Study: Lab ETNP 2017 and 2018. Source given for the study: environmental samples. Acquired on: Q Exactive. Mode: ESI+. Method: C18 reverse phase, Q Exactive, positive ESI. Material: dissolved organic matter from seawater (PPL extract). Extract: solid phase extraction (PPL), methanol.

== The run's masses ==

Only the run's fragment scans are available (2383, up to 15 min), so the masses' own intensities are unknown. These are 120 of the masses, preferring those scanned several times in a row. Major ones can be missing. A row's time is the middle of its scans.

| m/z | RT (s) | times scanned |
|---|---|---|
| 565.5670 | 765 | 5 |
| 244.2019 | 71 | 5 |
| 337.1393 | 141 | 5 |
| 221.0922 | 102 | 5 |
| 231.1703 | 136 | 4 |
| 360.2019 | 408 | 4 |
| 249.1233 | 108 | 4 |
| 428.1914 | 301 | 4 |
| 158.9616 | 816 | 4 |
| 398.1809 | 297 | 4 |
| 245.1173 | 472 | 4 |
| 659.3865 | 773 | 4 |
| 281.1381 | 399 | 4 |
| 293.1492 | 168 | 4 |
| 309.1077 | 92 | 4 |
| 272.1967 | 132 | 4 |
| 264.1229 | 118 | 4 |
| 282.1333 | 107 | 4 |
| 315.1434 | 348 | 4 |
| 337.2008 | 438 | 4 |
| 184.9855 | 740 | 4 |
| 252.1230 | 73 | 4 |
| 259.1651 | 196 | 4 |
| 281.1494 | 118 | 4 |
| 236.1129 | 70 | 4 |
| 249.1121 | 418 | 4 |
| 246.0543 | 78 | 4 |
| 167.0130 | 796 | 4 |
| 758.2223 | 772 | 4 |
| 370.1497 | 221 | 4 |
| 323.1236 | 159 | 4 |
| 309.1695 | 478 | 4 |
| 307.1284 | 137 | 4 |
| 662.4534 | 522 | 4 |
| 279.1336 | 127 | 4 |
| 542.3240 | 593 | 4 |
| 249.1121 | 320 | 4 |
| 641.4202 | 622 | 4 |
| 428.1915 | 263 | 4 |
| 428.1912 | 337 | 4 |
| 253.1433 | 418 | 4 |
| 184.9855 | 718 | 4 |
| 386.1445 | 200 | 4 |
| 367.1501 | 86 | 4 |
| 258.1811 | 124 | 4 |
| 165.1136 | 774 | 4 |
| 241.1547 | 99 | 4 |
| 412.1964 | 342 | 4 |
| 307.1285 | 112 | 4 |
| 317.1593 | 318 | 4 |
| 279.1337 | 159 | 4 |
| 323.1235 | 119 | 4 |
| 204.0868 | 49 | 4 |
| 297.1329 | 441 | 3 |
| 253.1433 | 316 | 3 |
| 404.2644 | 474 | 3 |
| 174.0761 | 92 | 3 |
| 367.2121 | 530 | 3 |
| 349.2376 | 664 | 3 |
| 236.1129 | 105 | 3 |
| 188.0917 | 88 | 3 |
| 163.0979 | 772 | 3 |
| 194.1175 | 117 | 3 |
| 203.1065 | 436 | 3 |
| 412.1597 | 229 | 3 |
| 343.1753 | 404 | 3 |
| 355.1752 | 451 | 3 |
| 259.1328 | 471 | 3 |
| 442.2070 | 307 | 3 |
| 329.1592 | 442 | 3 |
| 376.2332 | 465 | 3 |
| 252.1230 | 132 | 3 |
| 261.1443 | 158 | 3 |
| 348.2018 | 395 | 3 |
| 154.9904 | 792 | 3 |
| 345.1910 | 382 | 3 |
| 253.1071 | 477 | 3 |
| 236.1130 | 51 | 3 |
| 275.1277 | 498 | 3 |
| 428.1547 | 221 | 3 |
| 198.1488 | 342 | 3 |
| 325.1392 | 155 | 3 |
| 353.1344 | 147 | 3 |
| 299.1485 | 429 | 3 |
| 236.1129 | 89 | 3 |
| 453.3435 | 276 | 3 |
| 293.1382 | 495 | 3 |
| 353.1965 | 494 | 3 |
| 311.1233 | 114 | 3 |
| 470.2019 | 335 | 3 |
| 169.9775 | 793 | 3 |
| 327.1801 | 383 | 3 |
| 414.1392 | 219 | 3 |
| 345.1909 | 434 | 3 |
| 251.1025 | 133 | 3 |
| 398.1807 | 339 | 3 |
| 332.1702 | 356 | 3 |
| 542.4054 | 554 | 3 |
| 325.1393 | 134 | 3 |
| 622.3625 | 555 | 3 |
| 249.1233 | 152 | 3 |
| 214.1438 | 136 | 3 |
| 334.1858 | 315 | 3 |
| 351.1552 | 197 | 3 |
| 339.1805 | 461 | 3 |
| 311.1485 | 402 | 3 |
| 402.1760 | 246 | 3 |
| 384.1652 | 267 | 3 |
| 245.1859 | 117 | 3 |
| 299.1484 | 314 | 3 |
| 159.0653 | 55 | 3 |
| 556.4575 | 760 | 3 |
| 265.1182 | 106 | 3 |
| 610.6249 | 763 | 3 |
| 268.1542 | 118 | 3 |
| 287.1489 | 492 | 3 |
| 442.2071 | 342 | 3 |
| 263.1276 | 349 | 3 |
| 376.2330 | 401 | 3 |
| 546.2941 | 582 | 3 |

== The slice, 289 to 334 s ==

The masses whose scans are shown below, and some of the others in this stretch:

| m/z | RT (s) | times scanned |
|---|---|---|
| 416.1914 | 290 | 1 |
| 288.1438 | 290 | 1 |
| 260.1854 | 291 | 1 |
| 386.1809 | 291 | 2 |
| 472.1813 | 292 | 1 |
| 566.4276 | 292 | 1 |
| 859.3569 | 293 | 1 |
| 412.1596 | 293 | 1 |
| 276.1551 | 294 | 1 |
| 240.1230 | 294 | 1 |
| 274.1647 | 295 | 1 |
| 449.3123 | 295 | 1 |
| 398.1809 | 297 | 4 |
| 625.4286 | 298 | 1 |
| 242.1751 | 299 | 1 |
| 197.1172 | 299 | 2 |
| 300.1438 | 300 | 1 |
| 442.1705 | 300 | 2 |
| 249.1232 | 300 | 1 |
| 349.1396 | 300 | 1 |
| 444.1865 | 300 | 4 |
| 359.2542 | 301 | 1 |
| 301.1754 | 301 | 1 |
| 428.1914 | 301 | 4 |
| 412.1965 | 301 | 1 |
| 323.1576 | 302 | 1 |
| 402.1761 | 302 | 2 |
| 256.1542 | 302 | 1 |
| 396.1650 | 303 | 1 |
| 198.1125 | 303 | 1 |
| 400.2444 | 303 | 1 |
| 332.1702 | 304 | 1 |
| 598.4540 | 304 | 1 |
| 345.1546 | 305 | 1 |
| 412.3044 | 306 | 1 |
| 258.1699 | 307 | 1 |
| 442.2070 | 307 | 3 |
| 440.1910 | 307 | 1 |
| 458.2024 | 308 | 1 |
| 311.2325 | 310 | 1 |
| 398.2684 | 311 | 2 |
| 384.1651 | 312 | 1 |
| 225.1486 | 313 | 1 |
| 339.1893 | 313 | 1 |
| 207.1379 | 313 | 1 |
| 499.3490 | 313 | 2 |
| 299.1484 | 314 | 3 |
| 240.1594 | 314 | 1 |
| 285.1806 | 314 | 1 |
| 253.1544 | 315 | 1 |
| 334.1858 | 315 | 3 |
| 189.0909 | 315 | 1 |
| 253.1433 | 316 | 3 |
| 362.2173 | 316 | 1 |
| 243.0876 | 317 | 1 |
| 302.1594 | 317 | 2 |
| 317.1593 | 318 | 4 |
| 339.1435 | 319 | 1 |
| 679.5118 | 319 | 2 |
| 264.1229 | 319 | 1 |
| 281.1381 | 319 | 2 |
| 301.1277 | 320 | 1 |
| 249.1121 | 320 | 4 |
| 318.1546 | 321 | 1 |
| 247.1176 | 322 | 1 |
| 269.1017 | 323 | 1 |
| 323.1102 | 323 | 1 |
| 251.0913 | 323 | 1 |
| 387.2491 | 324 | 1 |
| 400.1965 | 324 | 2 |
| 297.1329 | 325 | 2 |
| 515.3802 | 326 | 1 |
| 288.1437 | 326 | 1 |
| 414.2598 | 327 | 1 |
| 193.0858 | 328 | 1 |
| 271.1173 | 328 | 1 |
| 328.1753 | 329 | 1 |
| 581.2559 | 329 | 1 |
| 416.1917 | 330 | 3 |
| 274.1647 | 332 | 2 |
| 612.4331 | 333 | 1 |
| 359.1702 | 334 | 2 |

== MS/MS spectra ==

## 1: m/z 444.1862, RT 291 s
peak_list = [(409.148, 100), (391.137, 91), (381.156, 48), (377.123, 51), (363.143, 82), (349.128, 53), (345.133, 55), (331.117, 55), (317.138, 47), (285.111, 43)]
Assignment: Likely formula C20H26O10 ([M+NH4]+, ion C20H30NO10+).
Assigned peaks: 285.111 = C17H17O4+ | 317.138 = C18H21O5+ | 331.117 = C18H19O6+ | 345.133 = C19H21O6+ | 349.128 = C18H21O7+ | 363.143 = C19H23O7+ | 377.123 = C19H21O8+ | 409.148 = C20H25O9+ loss of H2O + NH3

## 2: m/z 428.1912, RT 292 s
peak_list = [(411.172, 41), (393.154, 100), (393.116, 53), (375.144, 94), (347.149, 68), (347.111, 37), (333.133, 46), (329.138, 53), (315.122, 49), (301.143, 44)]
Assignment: Likely formula C20H26O9 ([M+NH4]+, ion C20H30NO9+).
Assigned peaks: 301.143 = C18H21O4+ | 315.122 = C18H19O5+ | 329.138 = C19H21O5+ | 333.133 = C18H21O6+ | 347.111 = C18H19O7+ | 347.149 = C19H23O6+ | 375.144 = C20H23O7+ loss of 2 H2O + NH3 | 393.154 = C20H25O8+ loss of H2O + NH3

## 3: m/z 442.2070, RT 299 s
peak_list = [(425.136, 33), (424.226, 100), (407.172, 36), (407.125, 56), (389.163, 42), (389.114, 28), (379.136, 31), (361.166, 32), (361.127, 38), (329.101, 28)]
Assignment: The ion is C21H32NO9+. This scan alone may not settle the call.

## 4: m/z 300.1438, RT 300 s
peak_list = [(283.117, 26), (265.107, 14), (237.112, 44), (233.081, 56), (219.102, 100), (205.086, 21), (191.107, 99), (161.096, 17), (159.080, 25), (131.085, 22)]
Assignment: Likely formula C14H18O6 ([M+NH4]+, ion C14H22NO6+).
Assigned peaks: 131.085 = C10H11+ loss of C4H11NO6 | 159.080 = C11H11O+ | 161.096 = C11H13O+ loss of C3H9NO5 | 191.107 = C12H15O2+ loss of C2H7NO4 | 205.086 = C12H13O3+ | 219.102 = C13H15O3+ | 233.081 = C13H13O4+ | 237.112 = C13H17O4+ loss of CH5NO2 | 265.107 = C14H17O5+ loss of H2O + NH3 | 283.117 = C14H19O6+ loss of NH3

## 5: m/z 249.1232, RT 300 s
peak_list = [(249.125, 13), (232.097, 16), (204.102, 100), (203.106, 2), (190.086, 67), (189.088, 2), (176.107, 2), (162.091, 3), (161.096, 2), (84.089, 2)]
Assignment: Likely formula C13H16N2O3 ([M+H]+, ion C13H17N2O3+).
Assigned peaks: 190.086 = C11H12NO2+ loss of C2H5NO | 204.102 = C12H14NO2+ loss of CH3NO | 232.097 = C13H14NO3+ loss of NH3 | 249.125 = C13H17N2O3+ precursor
Possible structures for C13H16N2O3 [M+H]+ (probability): 2-(5-methoxy-1,3-dimethyl-2-oxoindol-3-yl)acetamide, COc1ccc2c(c1)C(C)(CC(N)=O)C(=O)N2C 30% | something else 70%

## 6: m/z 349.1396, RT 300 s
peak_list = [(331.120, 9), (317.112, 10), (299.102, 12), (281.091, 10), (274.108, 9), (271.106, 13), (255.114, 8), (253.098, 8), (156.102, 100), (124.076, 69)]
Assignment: Best ion formula, uncertain: C17H21N2O6+. This spectrum alone may not be enough to confirm it.
Assigned peaks: 124.076 = C7H10NO+ | 156.102 = C8H14NO2+ loss of C9H7NO4 | 255.114 = C15H15N2O2+ loss of C2H6O4 | 274.108 = C15H16NO4+ loss of C2H5NO2 | 281.091 = C16H13N2O3+ | 299.102 = C16H15N2O4+ | 317.112 = C16H17N2O5+ loss of CH4O

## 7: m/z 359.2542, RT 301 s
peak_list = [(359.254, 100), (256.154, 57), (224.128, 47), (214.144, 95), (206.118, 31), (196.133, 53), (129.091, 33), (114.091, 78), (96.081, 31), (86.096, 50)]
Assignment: Likely formula C18H34N2O5 ([M+H]+, ion C18H35N2O5+).
Assigned peaks: 86.096 = C5H12N+ | 96.081 = C6H10N+ | 114.091 = C6H12NO+ | 129.091 = C7H13O2+ | 196.133 = C11H18NO2+ loss of C7H17NO3 | 214.144 = C11H20NO3+ loss of C7H15NO2 | 256.154 = C13H22NO4+ loss of C5H13NO | 359.254 = C18H35N2O5+ precursor

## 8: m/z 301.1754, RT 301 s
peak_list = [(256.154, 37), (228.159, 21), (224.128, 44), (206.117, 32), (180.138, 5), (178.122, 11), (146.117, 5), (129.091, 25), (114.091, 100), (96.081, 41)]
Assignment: The ion is C14H25N2O5+.
Assigned peaks: 96.081 = C6H10N+ | 114.091 = C6H12NO+ loss of C8H13NO4 | 129.091 = C7H13O2+ loss of C7H12N2O3 | 146.117 = C7H16NO2+ loss of C7H9NO3 | 178.122 = C11H16NO+ loss of C3H9NO4 | 180.138 = C11H18NO+ loss of C3H7NO4 | 206.117 = C12H16NO2+ | 224.128 = C12H18NO3+ loss of C2H7NO2 | 228.159 = C12H22NO3+ loss of C2H3NO2 | 256.154 = C13H22NO4+ loss of CH3NO

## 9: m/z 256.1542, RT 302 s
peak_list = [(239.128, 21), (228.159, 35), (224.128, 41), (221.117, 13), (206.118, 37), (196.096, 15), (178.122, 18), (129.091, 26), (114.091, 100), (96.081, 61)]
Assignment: The ion is C13H22NO4+.
Assigned peaks: 96.081 = C6H10N+ loss of C7H12O4 | 114.091 = C6H12NO+ loss of C7H10O3 | 129.091 = C7H13O2+ loss of C6H9NO2 | 178.122 = C11H16NO+ loss of C2H6O3 | 196.096 = C10H14NO3+ loss of C3H8O | 206.118 = C12H16NO2+ | 221.117 = C13H17O3+ loss of H2O + NH3 | 224.128 = C12H18NO3+ loss of CH4O | 228.159 = C12H22NO3+ loss of CO | 239.128 = C13H19O4+ loss of NH3

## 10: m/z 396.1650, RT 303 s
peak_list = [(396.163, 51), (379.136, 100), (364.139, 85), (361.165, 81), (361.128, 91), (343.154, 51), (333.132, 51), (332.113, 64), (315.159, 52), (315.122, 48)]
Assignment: The ion is C19H26NO8+.
Assigned peaks: 315.122 = C18H19O5+ | 332.113 = C17H18NO6+ | 333.132 = C18H21O6+ loss of CH5NO2 | 361.128 = C19H21O7+ loss of H2O + NH3 | 364.139 = C18H22NO7+ loss of CH4O | 396.163 = C19H26NO8+ precursor

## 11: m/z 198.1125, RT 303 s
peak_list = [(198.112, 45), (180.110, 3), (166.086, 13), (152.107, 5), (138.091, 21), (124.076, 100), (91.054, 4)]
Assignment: Likely formula C10H15NO3 ([M+H]+, ion C10H16NO3+).
Assigned peaks: 91.054 = C7H7+ loss of C3H9NO3 | 124.076 = C7H10NO+ loss of C3H6O2 | 138.091 = C8H12NO+ loss of C2H4O2 | 152.107 = C9H14NO+ loss of CH2O2 | 166.086 = C9H12NO2+ loss of CH4O | 198.112 = C10H16NO3+ precursor

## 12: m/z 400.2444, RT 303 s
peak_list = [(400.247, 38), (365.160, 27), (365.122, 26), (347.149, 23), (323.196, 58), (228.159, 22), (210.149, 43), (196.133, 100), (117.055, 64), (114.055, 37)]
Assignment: Small ions: 117.055 C5H9O3+, 114.055 C5H8NO2+. Ranked ion formulas (unconfirmed): C19H34N3O6+, score 0.20. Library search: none.

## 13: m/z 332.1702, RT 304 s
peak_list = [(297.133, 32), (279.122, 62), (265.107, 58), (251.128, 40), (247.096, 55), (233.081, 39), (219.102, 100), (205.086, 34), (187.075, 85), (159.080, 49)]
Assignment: Likely formula C15H22O7 ([M+NH4]+, ion C15H26NO7+).
Assigned peaks: 159.080 = C11H11O+ | 187.075 = C12H11O2+ | 205.086 = C12H13O3+ | 219.102 = C13H15O3+ | 233.081 = C13H13O4+ | 247.096 = C14H15O4+ | 251.128 = C14H19O4+ | 265.107 = C14H17O5+ | 279.122 = C15H19O5+ loss of 2 H2O + NH3 | 297.133 = C15H21O6+ loss of H2O + NH3

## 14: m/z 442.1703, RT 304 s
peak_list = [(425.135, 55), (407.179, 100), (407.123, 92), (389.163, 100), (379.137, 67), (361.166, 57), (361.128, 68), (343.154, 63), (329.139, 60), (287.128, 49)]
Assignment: The ion is C20H28NO10+.
Assigned peaks: 287.128 = C17H19O4+ loss of C3H9NO6 | 329.139 = C19H21O5+ | 361.128 = C19H21O7+

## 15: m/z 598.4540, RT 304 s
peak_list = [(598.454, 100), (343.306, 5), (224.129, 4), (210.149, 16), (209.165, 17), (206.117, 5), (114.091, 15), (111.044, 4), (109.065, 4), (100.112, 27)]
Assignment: Small ions: 114.091 C6H12NO+, 111.044 C6H7O2+, 109.065 C7H9O+, 100.112 C6H14N+. No confident formula. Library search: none.

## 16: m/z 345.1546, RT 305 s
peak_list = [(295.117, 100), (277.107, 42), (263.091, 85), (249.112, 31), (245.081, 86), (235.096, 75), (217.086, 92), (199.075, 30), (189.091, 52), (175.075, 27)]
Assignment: Likely formula C16H24O8 ([M+H]+, ion C16H25O8+). Class: Carboxylic acids and derivatives.
Assigned peaks: 175.075 = C11H11O2+ | 189.091 = C12H13O2+ | 199.075 = C13H11O2+ | 217.086 = C13H13O3+ | 235.096 = C13H15O4+ | 245.081 = C14H13O4+ | 249.112 = C14H17O4+ | 263.091 = C14H15O5+ | 277.107 = C15H17O5+ | 295.117 = C15H19O6+

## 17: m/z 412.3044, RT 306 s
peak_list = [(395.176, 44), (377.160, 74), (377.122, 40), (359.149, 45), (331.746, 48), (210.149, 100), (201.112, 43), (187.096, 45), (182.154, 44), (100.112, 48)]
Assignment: Small ions: 100.112 C6H14N+. No confident formula. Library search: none.

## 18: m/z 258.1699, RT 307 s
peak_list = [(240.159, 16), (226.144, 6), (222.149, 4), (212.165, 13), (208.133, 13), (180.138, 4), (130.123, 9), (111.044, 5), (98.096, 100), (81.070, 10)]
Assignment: Likely formula C13H23NO4 ([M+H]+, ion C13H24NO4+).
Assigned peaks: 81.070 = C6H9+ loss of C7H15NO4 | 98.096 = C6H12N+ loss of C7H12O4 | 111.044 = C6H7O2+ loss of C7H17NO2 | 130.123 = C7H16NO+ loss of C6H8O3 | 180.138 = C11H18NO+ loss of C2H6O3 | 208.133 = C12H18NO2+ | 212.165 = C12H22NO2+ loss of CH2O2 | 222.149 = C13H20NO2+ loss of 2 H2O | 226.144 = C12H20NO3+ loss of CH4O | 240.159 = C13H22NO3+ loss of H2O
Possible structures for C13H23NO4 [M+H]+ (probability): 6-[[(1S,2S)-2-methoxycyclohexyl]amino]-6-oxohexanoic acid, COC1CCCCC1NC(=O)CCCCC(=O)O 39% | COC1CC(NC(=O)CCCCC(=O)O)C1(C)C 7% | something else 54%

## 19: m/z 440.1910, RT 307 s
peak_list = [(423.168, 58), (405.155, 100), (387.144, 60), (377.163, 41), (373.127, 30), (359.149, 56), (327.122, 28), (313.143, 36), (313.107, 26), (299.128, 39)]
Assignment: Likely formula C21H26O9 ([M+NH4]+, ion C21H30NO9+).
Assigned peaks: 299.128 = C18H19O4+ | 313.107 = C18H17O5+ | 313.143 = C19H21O4+ | 327.122 = C19H19O5+ | 359.149 = C20H23O6+ | 373.127 = C20H21O7+ | 387.144 = C21H23O7+ loss of 2 H2O + NH3 | 405.155 = C21H25O8+ loss of H2O + NH3

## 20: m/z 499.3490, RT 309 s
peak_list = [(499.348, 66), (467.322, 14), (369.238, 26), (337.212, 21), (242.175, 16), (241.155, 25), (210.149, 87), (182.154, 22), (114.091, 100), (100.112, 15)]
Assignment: Likely formula C25H46N4O6 ([M+H]+, ion C25H47N4O6+). Class: Fatty Acyls.
Assigned peaks: 100.112 = C6H14N+ | 114.091 = C6H12NO+ | 182.154 = C11H20NO+ | 210.149 = C12H20NO2+ | 241.155 = C12H21N2O3+ | 242.175 = C13H24NO3+ | 337.212 = C18H29N2O4+ loss of C7H18N2O2 | 369.238 = C19H33N2O5+ loss of C6H14N2O | 467.322 = C24H43N4O5+ loss of CH4O | 499.348 = C25H47N4O6+ precursor

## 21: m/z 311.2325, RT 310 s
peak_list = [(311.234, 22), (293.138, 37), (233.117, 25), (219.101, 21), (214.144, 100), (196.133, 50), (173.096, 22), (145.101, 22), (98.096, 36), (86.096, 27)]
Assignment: Small ions: 145.101 C11H13+, 98.096 C6H12N+, 86.096 C5H12N+. No confident formula. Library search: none.

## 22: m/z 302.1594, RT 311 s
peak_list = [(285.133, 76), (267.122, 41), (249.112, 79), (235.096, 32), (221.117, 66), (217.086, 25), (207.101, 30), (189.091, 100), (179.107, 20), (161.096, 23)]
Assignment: Likely formula C14H20O6 ([M+NH4]+, ion C14H24NO6+).
Assigned peaks: 161.096 = C11H13O+ | 179.107 = C11H15O2+ loss of C3H9NO4 | 189.091 = C12H13O2+ | 207.101 = C12H15O3+ | 217.086 = C13H13O3+ | 221.117 = C13H17O3+ | 235.096 = C13H15O4+ | 249.112 = C14H17O4+ loss of 2 H2O + NH3 | 267.122 = C14H19O5+ loss of H2O + NH3 | 285.133 = C14H21O6+ loss of NH3

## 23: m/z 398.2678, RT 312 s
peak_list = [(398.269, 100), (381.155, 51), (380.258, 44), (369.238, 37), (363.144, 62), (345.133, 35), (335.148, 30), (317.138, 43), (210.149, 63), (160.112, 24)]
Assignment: The ion is C25H36NO3+. This scan alone may not settle the call.

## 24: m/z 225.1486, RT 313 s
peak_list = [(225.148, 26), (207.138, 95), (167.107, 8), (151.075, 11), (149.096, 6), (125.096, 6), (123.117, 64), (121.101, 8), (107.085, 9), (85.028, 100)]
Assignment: Likely formula C13H20O3 ([M+H]+, ion C13H21O3+).
Assigned peaks: 85.028 = C4H5O2+ loss of C9H16O | 107.085 = C8H11+ loss of C5H10O3 | 121.101 = C9H13+ loss of C4H8O3 | 123.117 = C9H15+ loss of C4H6O3 | 125.096 = C8H13O+ loss of C5H8O2 | 149.096 = C10H13O+ loss of C3H8O2 | 151.075 = C9H11O2+ loss of C4H10O | 167.107 = C10H15O2+ loss of C3H6O | 207.138 = C13H19O2+ loss of H2O | 225.148 = C13H21O3+ precursor

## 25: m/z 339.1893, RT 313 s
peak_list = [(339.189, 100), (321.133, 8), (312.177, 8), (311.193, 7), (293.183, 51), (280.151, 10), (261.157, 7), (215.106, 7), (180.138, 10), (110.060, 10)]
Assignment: Precursor loses CH2O2 to 293.183. Small ions: 110.060 C6H8NO+. No confident formula. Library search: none.

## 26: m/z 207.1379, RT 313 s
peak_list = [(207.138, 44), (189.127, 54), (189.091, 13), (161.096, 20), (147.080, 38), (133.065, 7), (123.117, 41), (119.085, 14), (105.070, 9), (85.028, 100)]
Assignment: Appears at about the same time as scan 24, and together they fit one molecule, C13H20O3, as [M+H]+ there and [M+H-H2O]+ here. That would make the ion C13H19O2+.
Assigned peaks: 85.028 = C4H5O2+ loss of C9H14 | 105.070 = C8H9+ loss of C5H10O2 | 119.085 = C9H11+ loss of C4H8O2 | 123.117 = C9H15+ loss of C4H4O2 | 133.065 = C9H9O+ loss of C4H10O | 147.080 = C10H11O+ loss of C3H8O | 161.096 = C11H13O+ loss of C2H6O | 189.127 = C13H17O+ loss of H2O | 207.138 = C13H19O2+ precursor

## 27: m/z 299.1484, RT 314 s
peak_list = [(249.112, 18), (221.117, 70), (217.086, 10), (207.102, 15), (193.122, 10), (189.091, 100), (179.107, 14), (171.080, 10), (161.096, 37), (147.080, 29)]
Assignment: Likely formula C15H22O6 ([M+H]+, ion C15H23O6+).
Assigned peaks: 147.080 = C10H11O+ loss of C5H12O5 | 161.096 = C11H13O+ loss of C4H10O5 | 171.080 = C12H11O+ | 179.107 = C11H15O2+ loss of C4H8O4 | 189.091 = C12H13O2+ | 193.122 = C12H17O2+ loss of C3H6O4 | 207.102 = C12H15O3+ loss of C3H8O3 | 217.086 = C13H13O3+ | 221.117 = C13H17O3+ loss of C2H6O3 | 249.112 = C14H17O4+

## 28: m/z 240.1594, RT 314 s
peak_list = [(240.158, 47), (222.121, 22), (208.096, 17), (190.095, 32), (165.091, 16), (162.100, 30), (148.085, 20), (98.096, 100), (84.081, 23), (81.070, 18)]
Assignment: The ion is C13H22NO3+.
Assigned peaks: 81.070 = C6H9+ loss of C7H13NO3 | 84.081 = C5H10N+ loss of C8H12O3 | 98.096 = C6H12N+ loss of C7H10O3 | 165.091 = C10H13O2+ loss of C3H9NO | 240.158 = C13H22NO3+ precursor

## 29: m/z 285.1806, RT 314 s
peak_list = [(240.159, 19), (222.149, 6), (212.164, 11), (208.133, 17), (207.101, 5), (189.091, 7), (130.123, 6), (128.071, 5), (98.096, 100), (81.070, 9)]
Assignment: Precursor loses CH3NO to 240.159. Ranked ion formulas (unconfirmed): C14H25N2O4+, score 0.63. Top candidate: [M+H]+ of C14H24N2O4. If C14H25N2O4+: peaks explained: 240.159 C13H22NO3+, 222.149 C13H20NO2+, 212.164 C12H22NO2+, 208.133 C12H18NO2+, 207.101 C12H15O3+, 189.091 C12H13O2+, 130.123 C7H16NO+, 128.071 C6H10NO2+, 98.096 C6H12N+, 81.070 C6H9+. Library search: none.

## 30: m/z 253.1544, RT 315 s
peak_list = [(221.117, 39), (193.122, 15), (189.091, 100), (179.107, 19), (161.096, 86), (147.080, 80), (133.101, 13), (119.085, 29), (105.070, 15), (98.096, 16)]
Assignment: Ranked ion formulas (unconfirmed): C13H21N2O3+, score 0.70. Top candidate: [M+H]+ of C13H20N2O3. If C13H21N2O3+: assigned product ions: 193.122 C12H17O2+, 189.091 C12H13O2+, 179.107 C11H15O2+, 161.096 C11H13O+, 147.080 C10H11O+, 133.101 C10H13+, 119.085 C9H11+, 105.070 C8H9+, 98.096 C6H12N+. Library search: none.

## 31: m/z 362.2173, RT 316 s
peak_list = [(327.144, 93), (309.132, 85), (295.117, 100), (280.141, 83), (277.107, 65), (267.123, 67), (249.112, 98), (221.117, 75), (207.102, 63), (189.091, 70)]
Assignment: Probably not a sample metabolite as such: calcium adduct ion, CaC12H35N4O4Na+.

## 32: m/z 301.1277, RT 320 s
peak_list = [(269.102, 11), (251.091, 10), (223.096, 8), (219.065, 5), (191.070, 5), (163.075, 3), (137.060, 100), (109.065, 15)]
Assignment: Likely formula C14H20O7 ([M+H]+, ion C14H21O7+).
Assigned peaks: 109.065 = C7H9O+ loss of C7H12O6 | 137.060 = C8H9O2+ loss of C6H12O5 | 191.070 = C11H11O3+ | 219.065 = C12H11O4+ | 223.096 = C12H15O4+ loss of C2H6O3 | 251.091 = C13H15O5+ | 269.102 = C13H17O6+ loss of CH4O
Possible structures for C14H20O7 [M+H]+ (probability): COC12CC3OC(C)(C1O)C1(O2)C(C)OC(=O)CC31OC 12% | something else 88%

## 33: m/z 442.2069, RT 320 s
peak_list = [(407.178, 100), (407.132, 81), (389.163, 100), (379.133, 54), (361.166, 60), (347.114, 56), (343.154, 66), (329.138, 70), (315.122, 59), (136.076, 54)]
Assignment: The ion is C21H32NO9+.
Assigned peaks: 315.122 = C18H19O5+ | 329.138 = C19H21O5+ | 343.154 = C20H23O5+ | 347.114 = C18H19O7+

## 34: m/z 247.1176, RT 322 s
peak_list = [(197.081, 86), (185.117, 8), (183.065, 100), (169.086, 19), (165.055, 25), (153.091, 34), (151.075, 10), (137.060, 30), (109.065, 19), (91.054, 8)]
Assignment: Likely formula C11H18O6 ([M+H]+, ion C11H19O6+).
Assigned peaks: 91.054 = C7H7+ | 109.065 = C7H9O+ loss of C4H10O5 | 137.060 = C8H9O2+ | 151.075 = C9H11O2+ | 153.091 = C9H13O2+ loss of C2H6O4 | 165.055 = C9H9O3+ | 169.086 = C9H13O3+ loss of C2H6O3 | 183.065 = C9H11O4+ | 185.117 = C10H17O3+ loss of CH2O3 | 197.081 = C10H13O4+

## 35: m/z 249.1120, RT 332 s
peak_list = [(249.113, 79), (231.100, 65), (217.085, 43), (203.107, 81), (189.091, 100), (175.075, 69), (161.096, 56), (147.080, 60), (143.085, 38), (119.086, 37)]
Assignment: The ion is C14H17O4+.
Assigned peaks: 119.086 = C9H11+ loss of C5H6O4 | 143.085 = C11H11+ loss of C3H6O4 | 147.080 = C10H11O+ loss of C4H6O3 | 161.096 = C11H13O+ loss of C3H4O3 | 175.075 = C11H11O2+ loss of C3H6O2 | 189.091 = C12H13O2+ loss of C2H4O2 | 203.107 = C13H15O2+ loss of CH2O2 | 217.085 = C13H13O3+ loss of CH4O | 249.113 = C14H17O4+ precursor

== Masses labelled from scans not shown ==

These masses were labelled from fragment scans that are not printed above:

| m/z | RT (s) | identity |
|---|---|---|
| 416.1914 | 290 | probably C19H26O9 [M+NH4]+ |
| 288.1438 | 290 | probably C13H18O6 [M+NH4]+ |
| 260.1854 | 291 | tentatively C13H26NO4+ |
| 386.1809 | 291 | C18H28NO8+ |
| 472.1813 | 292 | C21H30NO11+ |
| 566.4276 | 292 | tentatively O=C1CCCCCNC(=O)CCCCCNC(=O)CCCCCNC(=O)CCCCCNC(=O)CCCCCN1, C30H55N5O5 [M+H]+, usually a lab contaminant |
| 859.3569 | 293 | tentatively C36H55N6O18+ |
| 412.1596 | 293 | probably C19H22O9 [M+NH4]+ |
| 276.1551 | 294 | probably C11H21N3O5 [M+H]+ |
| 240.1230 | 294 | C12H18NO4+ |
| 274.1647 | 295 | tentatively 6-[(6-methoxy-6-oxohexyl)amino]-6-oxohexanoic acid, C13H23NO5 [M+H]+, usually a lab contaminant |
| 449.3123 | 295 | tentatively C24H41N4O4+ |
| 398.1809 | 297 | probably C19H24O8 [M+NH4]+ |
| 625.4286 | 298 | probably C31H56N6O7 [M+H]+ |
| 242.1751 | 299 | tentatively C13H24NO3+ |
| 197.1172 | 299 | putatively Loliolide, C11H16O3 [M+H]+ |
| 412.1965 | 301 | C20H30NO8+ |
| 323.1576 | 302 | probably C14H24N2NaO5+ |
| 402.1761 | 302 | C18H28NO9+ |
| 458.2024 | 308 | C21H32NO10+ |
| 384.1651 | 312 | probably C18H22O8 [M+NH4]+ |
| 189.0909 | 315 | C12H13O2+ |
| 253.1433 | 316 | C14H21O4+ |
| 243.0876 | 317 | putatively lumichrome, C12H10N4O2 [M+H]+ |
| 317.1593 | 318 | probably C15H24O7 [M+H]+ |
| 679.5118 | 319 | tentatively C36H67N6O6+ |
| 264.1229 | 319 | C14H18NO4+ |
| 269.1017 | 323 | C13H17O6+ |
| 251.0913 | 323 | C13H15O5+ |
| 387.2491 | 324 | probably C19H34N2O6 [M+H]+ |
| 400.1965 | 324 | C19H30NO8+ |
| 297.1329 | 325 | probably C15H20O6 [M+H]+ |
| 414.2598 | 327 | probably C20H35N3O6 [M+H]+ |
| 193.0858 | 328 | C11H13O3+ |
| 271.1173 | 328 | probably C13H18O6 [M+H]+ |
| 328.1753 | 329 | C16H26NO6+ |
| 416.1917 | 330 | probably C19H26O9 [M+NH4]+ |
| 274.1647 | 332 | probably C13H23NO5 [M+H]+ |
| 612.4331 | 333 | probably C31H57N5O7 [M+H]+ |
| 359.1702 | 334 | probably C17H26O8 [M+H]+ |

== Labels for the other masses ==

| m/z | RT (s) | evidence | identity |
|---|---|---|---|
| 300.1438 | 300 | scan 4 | probably C14H18O6 [M+NH4]+ |
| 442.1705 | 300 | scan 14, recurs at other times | C20H28NO10+ (perhaps background, or a peak's tail) |
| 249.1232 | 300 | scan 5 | probably C13H16N2O3 [M+H]+ |
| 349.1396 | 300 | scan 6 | tentatively C17H21N2O6+ |
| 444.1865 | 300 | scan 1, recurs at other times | probably C20H26O10 [M+NH4]+ (perhaps background, or a peak's tail) |
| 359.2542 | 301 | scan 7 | probably C18H34N2O5 [M+H]+ |
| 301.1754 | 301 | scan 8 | C14H25N2O5+ |
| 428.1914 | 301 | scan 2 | probably C20H26O9 [M+NH4]+ |
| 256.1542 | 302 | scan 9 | C13H22NO4+ |
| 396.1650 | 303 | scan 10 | C19H26NO8+ |
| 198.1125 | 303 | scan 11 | probably C10H15NO3 [M+H]+ |
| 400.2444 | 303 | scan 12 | unknown |
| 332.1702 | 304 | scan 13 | probably C15H22O7 [M+NH4]+ |
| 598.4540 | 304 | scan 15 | unknown |
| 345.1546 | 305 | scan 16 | probably C16H24O8 [M+H]+ |
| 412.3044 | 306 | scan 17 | unknown |
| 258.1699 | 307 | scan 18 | probably C13H23NO4 [M+H]+ |
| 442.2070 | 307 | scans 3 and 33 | probably C21H32NO9+ |
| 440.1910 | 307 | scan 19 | probably C21H26O9 [M+NH4]+ |
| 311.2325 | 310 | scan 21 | unknown |
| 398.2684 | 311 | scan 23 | probably C25H36NO3+ |
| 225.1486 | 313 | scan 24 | probably C13H20O3 [M+H]+ |
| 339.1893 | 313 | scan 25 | unknown |
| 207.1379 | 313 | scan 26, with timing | probably [M+H-H2O]+ of the molecule that gives 225.1486 (C13H20O3) |
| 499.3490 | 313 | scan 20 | probably C25H46N4O6 [M+H]+ |
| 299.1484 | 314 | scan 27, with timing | probably [M+H-H2O]+ of the molecule that gives 317.1593 (C15H24O7) |
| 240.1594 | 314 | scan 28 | C13H22NO3+ |
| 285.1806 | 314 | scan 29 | unknown |
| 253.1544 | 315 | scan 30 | unknown |
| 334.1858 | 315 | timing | probably [M+NH4]+ of the molecule that gives 317.1593 (C15H24O7) |
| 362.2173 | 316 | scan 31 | probably a calcium adduct ion |
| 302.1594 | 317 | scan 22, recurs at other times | probably C14H20O6 [M+NH4]+ (perhaps background, or a peak's tail) |
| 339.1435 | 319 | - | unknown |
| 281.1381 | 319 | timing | probably [M+H-2H2O]+ of the molecule that gives 317.1593 (C15H24O7) |
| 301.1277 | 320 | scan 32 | probably C14H20O7 [M+H]+ |
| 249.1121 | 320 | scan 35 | C14H17O4+ |
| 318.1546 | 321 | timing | probably [M+NH4]+ of the molecule that gives 301.1277 (C14H20O7) |
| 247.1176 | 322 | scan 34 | probably C11H18O6 [M+H]+ |
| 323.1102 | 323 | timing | probably [M+Na]+ of the molecule that gives 301.1277 (C14H20O7) |
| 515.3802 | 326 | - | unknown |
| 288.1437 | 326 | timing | probably [M+NH4]+ of the molecule that gives 271.1173 (C13H18O6) |
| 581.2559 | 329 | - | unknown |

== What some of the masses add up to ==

- At 313 s, 2 masses probably come from one molecule, C13H20O3: 225.1486 [M+H]+ and 207.1379 [M+H-H2O]+.
- At 318 s, 4 masses probably come from one molecule, C15H24O7: 317.1593 [M+H]+, 334.1858 [M+NH4]+, 299.1484 [M+H-H2O]+ and 281.1381 [M+H-2H2O]+.
- At 320 s, 3 masses probably come from one molecule, C14H20O7: 301.1277 [M+H]+, 323.1102 [M+Na]+ and 318.1546 [M+NH4]+.
- At 328 s, 2 masses probably come from one molecule, C13H18O6: 271.1173 [M+H]+ and 288.1437 [M+NH4]+.